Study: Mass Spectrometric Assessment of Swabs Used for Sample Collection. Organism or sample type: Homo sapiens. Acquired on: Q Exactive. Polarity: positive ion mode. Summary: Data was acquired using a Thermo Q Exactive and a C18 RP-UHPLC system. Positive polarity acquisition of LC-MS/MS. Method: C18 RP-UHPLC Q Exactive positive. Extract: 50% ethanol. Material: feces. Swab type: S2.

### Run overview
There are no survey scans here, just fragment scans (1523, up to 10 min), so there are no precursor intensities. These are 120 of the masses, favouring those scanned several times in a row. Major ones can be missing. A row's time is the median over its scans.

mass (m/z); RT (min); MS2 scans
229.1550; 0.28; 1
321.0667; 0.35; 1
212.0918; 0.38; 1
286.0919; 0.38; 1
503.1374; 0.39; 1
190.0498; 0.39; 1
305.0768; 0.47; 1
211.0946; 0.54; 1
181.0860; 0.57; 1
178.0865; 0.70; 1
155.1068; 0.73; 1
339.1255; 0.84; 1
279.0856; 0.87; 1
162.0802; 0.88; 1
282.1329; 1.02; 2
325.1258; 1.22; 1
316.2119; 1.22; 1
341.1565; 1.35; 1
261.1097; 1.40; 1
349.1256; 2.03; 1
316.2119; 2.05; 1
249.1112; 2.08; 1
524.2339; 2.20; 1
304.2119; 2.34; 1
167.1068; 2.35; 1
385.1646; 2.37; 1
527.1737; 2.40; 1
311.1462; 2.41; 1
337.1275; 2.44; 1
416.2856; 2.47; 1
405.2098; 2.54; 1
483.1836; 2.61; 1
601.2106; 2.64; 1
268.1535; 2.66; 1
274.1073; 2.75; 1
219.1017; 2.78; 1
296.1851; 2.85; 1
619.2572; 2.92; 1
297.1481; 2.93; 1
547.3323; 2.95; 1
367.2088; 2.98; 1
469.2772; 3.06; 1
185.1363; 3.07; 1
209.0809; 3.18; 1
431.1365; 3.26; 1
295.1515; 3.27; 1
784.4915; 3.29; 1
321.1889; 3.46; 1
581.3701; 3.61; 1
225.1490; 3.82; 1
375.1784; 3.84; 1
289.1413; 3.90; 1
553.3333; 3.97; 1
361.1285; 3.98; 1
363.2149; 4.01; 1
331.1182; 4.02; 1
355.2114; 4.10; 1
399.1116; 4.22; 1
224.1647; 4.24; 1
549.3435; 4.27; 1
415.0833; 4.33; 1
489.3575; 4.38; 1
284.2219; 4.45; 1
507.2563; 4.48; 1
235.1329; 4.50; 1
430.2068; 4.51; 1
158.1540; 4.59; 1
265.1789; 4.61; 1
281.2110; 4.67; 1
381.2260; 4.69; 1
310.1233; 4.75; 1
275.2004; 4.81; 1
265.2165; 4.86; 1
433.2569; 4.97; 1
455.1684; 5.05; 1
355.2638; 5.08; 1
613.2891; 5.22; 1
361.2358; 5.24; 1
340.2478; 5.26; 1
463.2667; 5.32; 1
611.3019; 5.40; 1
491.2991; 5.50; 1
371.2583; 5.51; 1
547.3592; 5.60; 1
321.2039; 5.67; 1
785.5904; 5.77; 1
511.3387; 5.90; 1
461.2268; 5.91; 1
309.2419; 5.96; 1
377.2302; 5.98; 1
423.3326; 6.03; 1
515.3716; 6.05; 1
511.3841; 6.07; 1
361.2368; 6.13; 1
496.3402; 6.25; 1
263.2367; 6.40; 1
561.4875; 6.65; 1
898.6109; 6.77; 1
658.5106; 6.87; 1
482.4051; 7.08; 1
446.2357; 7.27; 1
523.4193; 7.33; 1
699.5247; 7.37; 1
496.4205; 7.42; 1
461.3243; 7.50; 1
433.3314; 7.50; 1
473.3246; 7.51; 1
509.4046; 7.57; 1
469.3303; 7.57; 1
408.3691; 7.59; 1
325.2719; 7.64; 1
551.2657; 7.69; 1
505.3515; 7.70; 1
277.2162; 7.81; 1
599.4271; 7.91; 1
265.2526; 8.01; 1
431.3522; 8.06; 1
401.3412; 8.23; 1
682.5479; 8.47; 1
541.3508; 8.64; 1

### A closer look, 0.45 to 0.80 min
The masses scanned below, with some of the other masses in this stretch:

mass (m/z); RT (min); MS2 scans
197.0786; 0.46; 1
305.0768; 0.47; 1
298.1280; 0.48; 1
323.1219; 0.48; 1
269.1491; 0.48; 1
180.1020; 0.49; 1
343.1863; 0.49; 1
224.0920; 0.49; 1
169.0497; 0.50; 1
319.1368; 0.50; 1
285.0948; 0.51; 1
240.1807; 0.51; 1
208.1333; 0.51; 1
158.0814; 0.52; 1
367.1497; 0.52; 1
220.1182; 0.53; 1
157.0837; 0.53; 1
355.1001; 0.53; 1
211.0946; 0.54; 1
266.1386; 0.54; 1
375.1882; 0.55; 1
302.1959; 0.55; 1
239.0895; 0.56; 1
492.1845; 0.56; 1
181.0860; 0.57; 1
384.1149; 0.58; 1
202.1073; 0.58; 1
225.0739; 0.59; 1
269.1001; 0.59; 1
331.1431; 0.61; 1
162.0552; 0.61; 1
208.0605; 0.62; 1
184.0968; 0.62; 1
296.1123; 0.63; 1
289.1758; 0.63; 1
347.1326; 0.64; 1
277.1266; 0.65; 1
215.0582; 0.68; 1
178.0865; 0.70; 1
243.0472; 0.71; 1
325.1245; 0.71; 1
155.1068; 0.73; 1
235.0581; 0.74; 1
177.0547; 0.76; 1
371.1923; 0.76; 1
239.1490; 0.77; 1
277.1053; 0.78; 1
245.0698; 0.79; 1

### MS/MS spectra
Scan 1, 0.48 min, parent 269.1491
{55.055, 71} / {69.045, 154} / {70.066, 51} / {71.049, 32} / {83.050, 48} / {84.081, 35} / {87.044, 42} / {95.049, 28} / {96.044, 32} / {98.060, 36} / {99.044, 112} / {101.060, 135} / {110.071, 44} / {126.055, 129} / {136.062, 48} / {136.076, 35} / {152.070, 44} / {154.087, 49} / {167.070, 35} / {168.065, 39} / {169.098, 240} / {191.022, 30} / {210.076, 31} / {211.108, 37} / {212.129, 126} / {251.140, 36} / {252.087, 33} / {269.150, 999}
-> Ion C13H21N2O4+; neutral C13H20N2O4, RDBE 5; structure open.
Peak assignments: 55.055 C4H7+; 69.045 C3H5N2+; 70.066 C4H8N+; 83.050 C5H7O+; 84.081 C5H10N+; 87.044 C4H7O2+; 95.049 C6H7O+; 96.044 C5H6NO+; 98.060 C5H8NO+; 99.044 C5H7O2+; 101.060 C5H9O2+; 126.055 C6H8NO2+; 136.076 C8H10NO+; 152.070 C8H10NO2+; 154.087 C8H12NO2+; 167.070 C9H11O3+; 168.065 C8H10NO3+; 169.098 C8H13N2O2+; 210.076 C10H12NO4+ (C3H9N lost); 211.108 C10H15N2O3+ (C3H6O lost); 212.129 C11H18NO3+ (C2H3NO lost); 251.140 C13H19N2O3+ (H2O lost); 269.150 precursor

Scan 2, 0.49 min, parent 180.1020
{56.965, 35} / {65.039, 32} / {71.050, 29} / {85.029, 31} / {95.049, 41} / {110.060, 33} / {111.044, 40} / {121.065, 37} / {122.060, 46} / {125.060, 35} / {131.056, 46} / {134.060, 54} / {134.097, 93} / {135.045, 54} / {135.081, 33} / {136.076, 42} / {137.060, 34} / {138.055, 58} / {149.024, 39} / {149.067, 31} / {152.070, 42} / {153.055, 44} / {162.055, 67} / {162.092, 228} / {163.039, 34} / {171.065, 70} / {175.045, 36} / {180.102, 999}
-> The ion is C10H14NO2+.
Peak assignments: 65.039 C5H5+; 71.050 C4H7O+; 85.029 C4H5O2+ (C6H9N lost); 95.049 C6H7O+ (C4H7NO lost); 110.060 C6H8NO+ (C4H6O lost); 111.044 C6H7O2+ (C4H7N lost); 121.065 C8H9O+ (C2H5NO lost); 122.060 C7H8NO+ (C3H6O lost); 125.060 C7H9O2+ (C3H5N lost); 134.060 C8H8NO+ (C2H6O lost); 134.097 C9H12N+ (CH2O2 lost); 135.045 C8H7O2+ (C2H7N lost); 135.081 C9H11O+ (CH3NO lost); 136.076 C8H10NO+ (C2H4O lost); 137.060 C8H9O2+ (C2H5N lost); 138.055 C7H8NO2+ (C3H6 lost); 152.070 C8H10NO2+ (C2H4 lost); 162.092 C10H12NO+ (H2O lost); 180.102 precursor

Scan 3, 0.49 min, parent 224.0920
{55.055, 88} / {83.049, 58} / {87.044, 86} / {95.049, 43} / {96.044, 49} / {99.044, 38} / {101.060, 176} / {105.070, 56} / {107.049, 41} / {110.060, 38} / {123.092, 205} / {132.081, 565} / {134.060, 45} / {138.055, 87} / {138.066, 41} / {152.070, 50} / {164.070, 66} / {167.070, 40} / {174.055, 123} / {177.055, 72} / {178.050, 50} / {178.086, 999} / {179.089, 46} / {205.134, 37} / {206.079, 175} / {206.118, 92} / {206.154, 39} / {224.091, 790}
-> The ion is C11H14NO4+.
Peak assignments: 55.055 C4H7+; 83.049 C5H7O+; 87.044 C4H7O2+; 95.049 C6H7O+; 96.044 C5H6NO+; 101.060 C5H9O2+; 105.070 C8H9+; 107.049 C7H7O+; 132.081 C9H10N+ (C2H4O4 lost); 134.060 C8H8NO+ (C3H6O3 lost); 138.055 C7H8NO2+ (C4H6O2 lost); 152.070 C8H10NO2+ (C3H4O2 lost); 164.070 C9H10NO2+ (C2H4O2 lost); 167.070 C9H11O3+ (C2H3NO lost); 174.055 C10H8NO2+; 177.055 C10H9O3+ (CH5NO lost); 178.050 C9H8NO3+ (C2H6O lost); 178.086 C10H12NO2+ (CH2O2 lost); 224.091 precursor

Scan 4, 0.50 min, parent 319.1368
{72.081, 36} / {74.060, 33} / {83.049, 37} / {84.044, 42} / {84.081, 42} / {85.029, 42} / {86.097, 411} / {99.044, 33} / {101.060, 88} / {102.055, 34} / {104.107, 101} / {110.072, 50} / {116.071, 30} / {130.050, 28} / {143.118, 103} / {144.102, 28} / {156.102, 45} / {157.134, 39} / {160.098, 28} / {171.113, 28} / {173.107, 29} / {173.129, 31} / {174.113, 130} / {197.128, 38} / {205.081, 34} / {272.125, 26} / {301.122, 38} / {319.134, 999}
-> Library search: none. No confident formula. Fragments with one fitting formula: 174.113 C8H16NO3+, 173.129 C8H17N2O2+, 171.113 C8H15N2O2+, 157.134 C8H17N2O+, 156.102 C8H14NO2+, 144.102 C7H14NO2+, 143.118 C7H15N2O+, 130.050 C5H8NO3+, 116.071 C5H10NO2+, 110.072 C5H8N3+, 104.107 C5H14NO+, 102.055 C4H8NO2+, 101.060 C5H9O2+, 99.044 C5H7O2+, 86.097 C5H12N+, 85.029 C4H5O2+, 84.081 C5H10N+, 84.044 C4H6NO+, 83.049 C5H7O+, 74.060 C3H8NO+, 72.081 C4H10N+. Possible markers: 104.107 (choline), 86.097 (leucine or isoleucine immonium).

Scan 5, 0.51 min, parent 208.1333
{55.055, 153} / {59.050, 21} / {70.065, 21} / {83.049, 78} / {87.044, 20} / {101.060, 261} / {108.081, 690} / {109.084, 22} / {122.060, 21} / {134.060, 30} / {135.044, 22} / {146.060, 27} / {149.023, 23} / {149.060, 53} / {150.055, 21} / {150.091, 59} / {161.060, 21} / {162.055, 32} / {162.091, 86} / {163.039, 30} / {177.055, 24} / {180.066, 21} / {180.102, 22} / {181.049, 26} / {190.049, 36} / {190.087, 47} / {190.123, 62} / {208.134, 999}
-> The ion is C12H18NO2+.
Peak assignments: 55.055 C4H7+; 83.049 C5H7O+; 101.060 C5H9O2+; 108.081 C7H10N+; 134.060 C8H8NO+ (C4H10O lost); 149.060 C9H9O2+ (C3H9N lost); 150.091 C9H12NO+ (C3H6O lost); 162.091 C10H12NO+ (C2H6O lost); 190.123 C12H16NO+ (H2O lost); 208.134 precursor

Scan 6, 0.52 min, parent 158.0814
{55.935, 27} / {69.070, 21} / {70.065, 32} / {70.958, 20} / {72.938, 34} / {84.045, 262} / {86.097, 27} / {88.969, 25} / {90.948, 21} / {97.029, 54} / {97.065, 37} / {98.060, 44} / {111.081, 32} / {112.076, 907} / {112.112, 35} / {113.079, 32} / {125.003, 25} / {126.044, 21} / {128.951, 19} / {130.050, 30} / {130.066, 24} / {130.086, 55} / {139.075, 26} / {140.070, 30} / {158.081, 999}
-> The ion is C7H12NO3+. Class: Carboxylic acids and derivatives.
Ranked candidates: 2-(ethylamino)pentanedioic acid, CCNC(CCC(=O)O)C(=O)O as [M+H-H2O]+ 0.10; 1-ethyl-5-oxopyrrolidine-2-carboxylic acid, CCN1C(=O)CCC1C(=O)O as [M+H]+ 0.06; none of these 0.84
Peak assignments: 84.045 C4H6NO+ (C3H6O2 lost); 97.029 C5H5O2+ (C2H7NO lost); 97.065 C6H9O+ (CH3NO2 lost); 98.060 C5H8NO+ (C2H4O2 lost); 112.076 C6H10NO+ (CH2O2 lost); 130.086 C6H12NO2+ (CO lost); 158.081 precursor

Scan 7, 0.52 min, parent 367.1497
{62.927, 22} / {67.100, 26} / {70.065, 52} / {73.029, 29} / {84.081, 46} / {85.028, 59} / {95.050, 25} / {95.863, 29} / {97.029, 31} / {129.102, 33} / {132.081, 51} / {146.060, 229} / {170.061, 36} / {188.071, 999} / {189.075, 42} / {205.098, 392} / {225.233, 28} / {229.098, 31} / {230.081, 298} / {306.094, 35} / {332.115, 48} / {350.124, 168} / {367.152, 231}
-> Likely formula C17H22N2O7 ([M+H]+, ion C17H23N2O7+).
Ranked candidates for C17H22N2O7 [M+H]+: Tryptophan 2-C-mannoside, NC(Cc1c(C2OC(CO)C(O)C(O)C2O)[nH]c2ccccc12)C(=O)O 0.29; 1-beta-D-Glucopyranosyl-L-tryptophan, NC(Cc1cn(C2OC(CO)C(O)C(O)C2O)c2ccccc12)C(=O)O 0.09; NC(Cc1c[nH]c2ccccc12)C(=O)OC1C(O)OC(CO)C(O)C1O 0.04; none of these 0.58
Peak assignments: 70.065 C4H8N+; 84.081 C5H10N+; 85.028 C4H5O2+; 132.081 C9H10N+; 146.060 C9H8NO+; 188.071 C11H10NO2+; 205.098 C11H13N2O2+; 230.081 C13H12NO3+; 350.124 C17H20NO7+ (NH3 lost); 367.152 precursor

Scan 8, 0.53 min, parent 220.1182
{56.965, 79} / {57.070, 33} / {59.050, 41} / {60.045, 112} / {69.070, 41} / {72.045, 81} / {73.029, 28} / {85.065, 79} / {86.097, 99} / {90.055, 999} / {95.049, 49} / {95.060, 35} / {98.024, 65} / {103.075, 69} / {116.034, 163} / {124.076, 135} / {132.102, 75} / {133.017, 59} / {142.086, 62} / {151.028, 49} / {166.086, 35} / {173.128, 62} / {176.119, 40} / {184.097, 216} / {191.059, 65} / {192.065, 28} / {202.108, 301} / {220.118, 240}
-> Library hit: pantothenic acid; C9H17NO5; [M+H]+; CC(C)(CO)C(O)C(=O)NCCC(=O)O. (Organooxygen compounds).
Peak assignments: 57.070 C4H9+; 59.050 C3H7O+; 69.070 C5H9+; 72.045 C3H6NO+; 73.029 C3H5O2+; 85.065 C5H9O+; 86.097 C5H12N+; 90.055 C3H8NO2+; 95.049 C6H7O+; 98.024 C4H4NO2+; 103.075 C5H11O2+ (piece *C(O)C(C)(C)CO); 116.034 C4H6NO3+ (piece *C(=O)NCCC(=O)O); 124.076 C7H10NO+; 142.086 C7H12NO2+ (C2H6O3 lost); 166.086 C9H12NO2+ (3 H2O lost); 184.097 C9H14NO3+ (2 H2O lost); 202.108 C9H16NO4+ (H2O lost); 220.118 precursor

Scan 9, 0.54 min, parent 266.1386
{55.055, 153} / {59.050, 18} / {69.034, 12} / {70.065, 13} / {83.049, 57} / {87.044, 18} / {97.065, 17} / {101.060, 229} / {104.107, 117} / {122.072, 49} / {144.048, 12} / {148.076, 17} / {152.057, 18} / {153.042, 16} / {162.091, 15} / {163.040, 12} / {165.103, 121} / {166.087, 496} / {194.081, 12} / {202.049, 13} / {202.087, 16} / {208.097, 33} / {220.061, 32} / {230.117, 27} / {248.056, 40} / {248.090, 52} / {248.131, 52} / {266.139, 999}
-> The ion is C14H20NO4+.
Peak assignments: 55.055 C4H7+; 83.049 C5H7O+; 101.060 C5H9O2+; 104.107 C5H14NO+; 166.087 C9H12NO2+; 208.097 C11H14NO3+ (C3H6O lost); 230.117 C14H16NO2+ (2 H2O lost); 266.139 precursor

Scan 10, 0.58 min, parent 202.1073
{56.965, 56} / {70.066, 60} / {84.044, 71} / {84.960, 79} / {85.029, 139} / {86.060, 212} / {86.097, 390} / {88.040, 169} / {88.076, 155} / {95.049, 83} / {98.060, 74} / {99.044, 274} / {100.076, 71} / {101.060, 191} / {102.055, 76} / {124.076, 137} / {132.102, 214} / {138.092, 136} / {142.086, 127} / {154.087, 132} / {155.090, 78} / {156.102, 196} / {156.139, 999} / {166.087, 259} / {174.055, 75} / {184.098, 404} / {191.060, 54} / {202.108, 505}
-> Comes out with scan 8, and together they fit one molecule, C9H17NO5, as [M+H]+ there and [M+H-H2O]+ here. So this ion is probably C9H16NO4+.
Peak assignments: 70.066 C4H8N+; 84.044 C4H6NO+; 85.029 C4H5O2+; 86.060 C4H8NO+; 86.097 C5H12N+; 88.040 C3H6NO2+; 88.076 C4H10NO+; 95.049 C6H7O+; 98.060 C5H8NO+; 99.044 C5H7O2+; 100.076 C5H10NO+; 101.060 C5H9O2+; 102.055 C4H8NO2+; 124.076 C7H10NO+ (C2H6O3 lost); 132.102 C6H14NO2+ (C3H2O2 lost); 138.092 C8H12NO+ (CH2O2 + H2O lost); 142.086 C7H12NO2+ (C2H4O2 lost); 154.087 C8H12NO2+ (CH4O2 lost); 156.102 C8H14NO2+ (CH2O2 lost); 166.087 C9H12NO2+ (2 H2O lost); 184.098 C9H14NO3+ (H2O lost); 202.108 precursor

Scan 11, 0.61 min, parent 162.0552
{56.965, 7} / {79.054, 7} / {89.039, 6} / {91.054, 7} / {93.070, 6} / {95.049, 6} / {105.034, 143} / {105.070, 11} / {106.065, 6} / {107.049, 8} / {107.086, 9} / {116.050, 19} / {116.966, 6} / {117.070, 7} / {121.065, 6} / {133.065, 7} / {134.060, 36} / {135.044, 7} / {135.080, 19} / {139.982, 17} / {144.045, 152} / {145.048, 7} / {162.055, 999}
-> The ion is C9H8NO2+.
Peak assignments: 79.054 C6H7+ (C3HNO2 lost); 91.054 C7H7+ (C2HNO2 lost); 105.034 C7H5O+ (C2H3NO lost); 106.065 C7H8N+ (C2O2 lost); 107.049 C7H7O+ (C2HNO lost); 116.050 C8H6N+ (CH2O2 lost); 134.060 C8H8NO+ (CO lost); 135.044 C8H7O2+ (HCN lost); 144.045 C9H6NO+ (H2O lost); 162.055 precursor

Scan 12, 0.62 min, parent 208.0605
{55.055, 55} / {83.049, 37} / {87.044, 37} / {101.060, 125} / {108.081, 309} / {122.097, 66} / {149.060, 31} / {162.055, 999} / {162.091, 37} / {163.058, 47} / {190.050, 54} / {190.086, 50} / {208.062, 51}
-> Likely formula C10H9NO4 ([M+H]+, ion C10H10NO4+).
Ranked candidates for C10H9NO4 [M+H]+: 2-(5,6-dihydroxy-1H-indol-3-yl)acetic acid, O=C(O)Cc1c[nH]c2cc(O)c(O)cc12 0.04; JS-1, O=C(O)C1Cc2cc(O)c(O)cc2C=N1 0.03; 6,7-dihydro-5H-[1,3]dioxolo[4,5-f]indole-6-carboxylic acid, O=C(O)C1Cc2cc3c(cc2N1)OCO3 0.03; none of these 0.90
Peak assignments: 55.055 C4H7+; 108.081 C7H10N+ (C3O4 lost); 162.055 C9H8NO2+ (CH2O2 lost); 190.050 C10H8NO3+ (H2O lost); 208.062 precursor

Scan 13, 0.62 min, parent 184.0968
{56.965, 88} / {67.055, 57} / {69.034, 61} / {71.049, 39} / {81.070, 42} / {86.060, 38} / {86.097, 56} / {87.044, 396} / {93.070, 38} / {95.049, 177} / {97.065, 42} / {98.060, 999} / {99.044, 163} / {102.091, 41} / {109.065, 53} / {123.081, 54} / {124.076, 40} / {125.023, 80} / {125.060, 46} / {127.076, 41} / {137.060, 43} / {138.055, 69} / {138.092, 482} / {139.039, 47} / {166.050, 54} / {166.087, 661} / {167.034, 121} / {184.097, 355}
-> The ion is C9H14NO3+.
Peak assignments: 67.055 C5H7+; 69.034 C4H5O+; 81.070 C6H9+; 86.097 C5H12N+ (C4H2O3 lost); 87.044 C4H7O2+ (C5H7NO lost); 95.049 C6H7O+ (C3H7NO2 lost); 97.065 C6H9O+ (C3H5NO2 lost); 98.060 C5H8NO+ (C4H6O2 lost); 99.044 C5H7O2+ (C4H7NO lost); 102.091 C5H12NO+ (C4H2O2 lost); 109.065 C7H9O+ (C2H5NO2 lost); 123.081 C8H11O+ (CH3NO2 lost); 125.023 C6H5O3+ (C3H9N lost); 125.060 C7H9O2+ (C2H5NO lost); 127.076 C7H11O2+ (C2H3NO lost); 137.060 C8H9O2+ (CH5NO lost); 138.055 C7H8NO2+ (C2H6O lost); 138.092 C8H12NO+ (CH2O2 lost); 139.039 C7H7O3+ (C2H7N lost); 166.087 C9H12NO2+ (H2O lost); 184.097 precursor

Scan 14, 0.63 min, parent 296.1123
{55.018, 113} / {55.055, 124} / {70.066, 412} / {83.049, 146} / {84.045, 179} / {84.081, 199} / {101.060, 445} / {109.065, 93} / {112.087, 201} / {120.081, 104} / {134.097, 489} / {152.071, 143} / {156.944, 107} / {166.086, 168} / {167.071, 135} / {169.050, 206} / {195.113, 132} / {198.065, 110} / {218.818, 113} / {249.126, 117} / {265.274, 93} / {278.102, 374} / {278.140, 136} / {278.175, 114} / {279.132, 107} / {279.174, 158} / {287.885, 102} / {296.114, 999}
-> Ion formula probably C14H18NO6+.
Peak assignments: 55.018 C3H3O+; 55.055 C4H7+; 70.066 C4H8N+; 83.049 C5H7O+; 84.045 C4H6NO+; 84.081 C5H10N+; 101.060 C5H9O2+; 109.065 C7H9O+; 120.081 C8H10N+; 134.097 C9H12N+; 152.071 C8H10NO2+; 166.086 C9H12NO2+; 167.071 C9H11O3+; 169.050 C8H9O4+; 278.102 C14H16NO5+ (H2O lost); 296.114 precursor

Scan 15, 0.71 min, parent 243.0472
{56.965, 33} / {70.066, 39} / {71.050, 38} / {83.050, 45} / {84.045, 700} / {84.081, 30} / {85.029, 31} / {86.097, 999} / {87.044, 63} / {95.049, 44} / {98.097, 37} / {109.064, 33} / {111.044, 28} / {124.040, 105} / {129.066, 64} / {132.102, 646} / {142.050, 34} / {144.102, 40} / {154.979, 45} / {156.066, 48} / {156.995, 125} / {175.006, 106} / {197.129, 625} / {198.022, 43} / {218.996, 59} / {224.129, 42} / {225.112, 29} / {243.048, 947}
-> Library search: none. No confident formula. Fragments with one fitting formula: 124.040 C6H6NO2+, 87.044 C4H7O2+, 84.045 C4H6NO+. Possible markers: 84.045 (glutamate or glutamine fragment).

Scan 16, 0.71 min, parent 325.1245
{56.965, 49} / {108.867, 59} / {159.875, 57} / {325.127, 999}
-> Ion formula probably C14H22NaO7+. This scan alone may not settle the call.

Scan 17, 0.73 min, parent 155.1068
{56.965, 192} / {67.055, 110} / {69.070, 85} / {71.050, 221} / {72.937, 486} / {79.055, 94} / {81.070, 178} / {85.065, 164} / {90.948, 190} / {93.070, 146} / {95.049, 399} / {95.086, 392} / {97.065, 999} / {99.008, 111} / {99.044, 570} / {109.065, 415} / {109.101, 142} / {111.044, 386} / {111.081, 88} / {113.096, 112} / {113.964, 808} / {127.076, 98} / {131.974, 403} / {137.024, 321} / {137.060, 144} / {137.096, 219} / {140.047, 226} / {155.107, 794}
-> Likely formula C9H14O2 ([M+H]+, ion C9H15O2+).
Peak assignments: 67.055 C5H7+ (C4H8O2 lost); 69.070 C5H9+ (C4H6O2 lost); 71.050 C4H7O+ (C5H8O lost); 79.055 C6H7+ (C3H8O2 lost); 81.070 C6H9+ (C3H6O2 lost); 85.065 C5H9O+ (C4H6O lost); 93.070 C7H9+ (C2H6O2 lost); 95.049 C6H7O+ (C3H8O lost); 95.086 C7H11+ (C2H4O2 lost); 97.065 C6H9O+ (C3H6O lost); 99.044 C5H7O2+ (C4H8 lost); 109.065 C7H9O+ (C2H6O lost); 109.101 C8H13+ (CH2O2 lost); 111.044 C6H7O2+ (C3H8 lost); 111.081 C7H11O+ (C2H4O lost); 113.096 C7H13O+ (C2H2O lost); 127.076 C7H11O2+ (C2H4 lost); 137.096 C9H13O+ (H2O lost); 155.107 precursor

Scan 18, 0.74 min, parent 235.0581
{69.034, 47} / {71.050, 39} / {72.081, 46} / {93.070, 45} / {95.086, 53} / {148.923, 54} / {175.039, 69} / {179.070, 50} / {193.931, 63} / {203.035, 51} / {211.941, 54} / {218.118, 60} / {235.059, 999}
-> Ion formula probably C10H12NaO5+. This scan alone may not settle the call.

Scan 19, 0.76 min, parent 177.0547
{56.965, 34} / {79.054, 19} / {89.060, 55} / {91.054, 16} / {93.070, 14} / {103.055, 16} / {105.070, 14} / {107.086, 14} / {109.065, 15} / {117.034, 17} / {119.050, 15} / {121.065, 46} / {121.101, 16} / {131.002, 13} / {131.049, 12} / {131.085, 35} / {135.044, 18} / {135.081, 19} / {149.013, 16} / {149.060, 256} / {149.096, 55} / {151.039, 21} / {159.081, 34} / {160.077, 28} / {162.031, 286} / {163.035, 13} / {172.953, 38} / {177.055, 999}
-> The ion is C10H9O3+.
Peak assignments: 79.054 C6H7+ (C4H2O3 lost); 91.054 C7H7+ (C3H2O3 lost); 93.070 C7H9+ (C3O3 lost); 103.055 C8H7+ (C2H2O3 lost); 105.070 C8H9+ (C2O3 lost); 117.034 C8H5O+ (C2H4O2 lost); 119.050 C8H7O+ (C2H2O2 lost); 121.065 C8H9O+ (C2O2 lost); 131.049 C9H7O+ (CH2O2 lost); 135.044 C8H7O2+ (C2H2O lost); 149.060 C9H9O2+ (CO lost); 151.039 C8H7O3+ (C2H2 lost); 162.031 C9H6O3+•; 177.055 precursor

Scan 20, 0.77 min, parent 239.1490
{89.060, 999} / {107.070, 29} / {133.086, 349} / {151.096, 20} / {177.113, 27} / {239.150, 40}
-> The ion is C10H23O6+. Class: Organooxygen compounds. May be an in-source fragment.
Peak assignments: 89.060 C4H9O2+; 133.086 C6H13O3+; 239.150 precursor

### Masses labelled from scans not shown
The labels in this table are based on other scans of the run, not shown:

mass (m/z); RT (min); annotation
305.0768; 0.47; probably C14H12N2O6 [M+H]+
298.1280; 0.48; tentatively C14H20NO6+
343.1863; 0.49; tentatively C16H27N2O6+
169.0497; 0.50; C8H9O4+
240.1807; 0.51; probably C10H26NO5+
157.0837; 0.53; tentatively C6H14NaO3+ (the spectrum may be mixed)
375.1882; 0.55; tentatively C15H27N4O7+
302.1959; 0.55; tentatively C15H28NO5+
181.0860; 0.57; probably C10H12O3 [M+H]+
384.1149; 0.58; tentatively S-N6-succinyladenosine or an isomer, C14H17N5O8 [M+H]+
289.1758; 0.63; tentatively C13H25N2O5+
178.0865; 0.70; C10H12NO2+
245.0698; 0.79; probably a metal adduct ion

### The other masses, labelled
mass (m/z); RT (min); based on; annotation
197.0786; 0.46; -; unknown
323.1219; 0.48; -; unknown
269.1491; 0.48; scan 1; C13H21N2O4+
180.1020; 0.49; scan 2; C10H14NO2+
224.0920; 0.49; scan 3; C11H14NO4+
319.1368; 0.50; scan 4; unknown
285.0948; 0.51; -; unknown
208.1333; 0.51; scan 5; C12H18NO2+
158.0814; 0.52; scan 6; C7H12NO3+
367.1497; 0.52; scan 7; probably C17H22N2O7 [M+H]+
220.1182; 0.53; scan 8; putatively pantothenic acid, C9H17NO5 [M+H]+
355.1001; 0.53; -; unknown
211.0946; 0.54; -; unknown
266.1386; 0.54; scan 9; C14H20NO4+
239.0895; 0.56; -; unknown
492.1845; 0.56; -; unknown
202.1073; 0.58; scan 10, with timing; probably [M+H-H2O]+ of the molecule that gives 220.1182 (putatively pantothenic acid)
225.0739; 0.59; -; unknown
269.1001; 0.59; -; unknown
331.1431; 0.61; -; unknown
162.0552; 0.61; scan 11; C9H8NO2+
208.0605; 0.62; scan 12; probably C10H9NO4 [M+H]+
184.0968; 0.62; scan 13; C9H14NO3+
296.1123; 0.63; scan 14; tentatively C14H18NO6+
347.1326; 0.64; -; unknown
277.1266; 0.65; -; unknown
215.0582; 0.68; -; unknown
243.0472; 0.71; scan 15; unknown
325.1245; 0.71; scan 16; tentatively C14H22NaO7+
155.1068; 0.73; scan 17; probably C9H14O2 [M+H]+
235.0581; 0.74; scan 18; tentatively C10H12NaO5+
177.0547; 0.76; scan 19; C10H9O3+
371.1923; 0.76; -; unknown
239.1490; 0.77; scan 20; C10H23O6+
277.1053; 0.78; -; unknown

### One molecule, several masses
- At 0.53 min, 2 masses probably come from one molecule, putatively pantothenic acid (C9H17NO5): 220.1182 [M+H]+ and 202.1073 [M+H-H2O]+.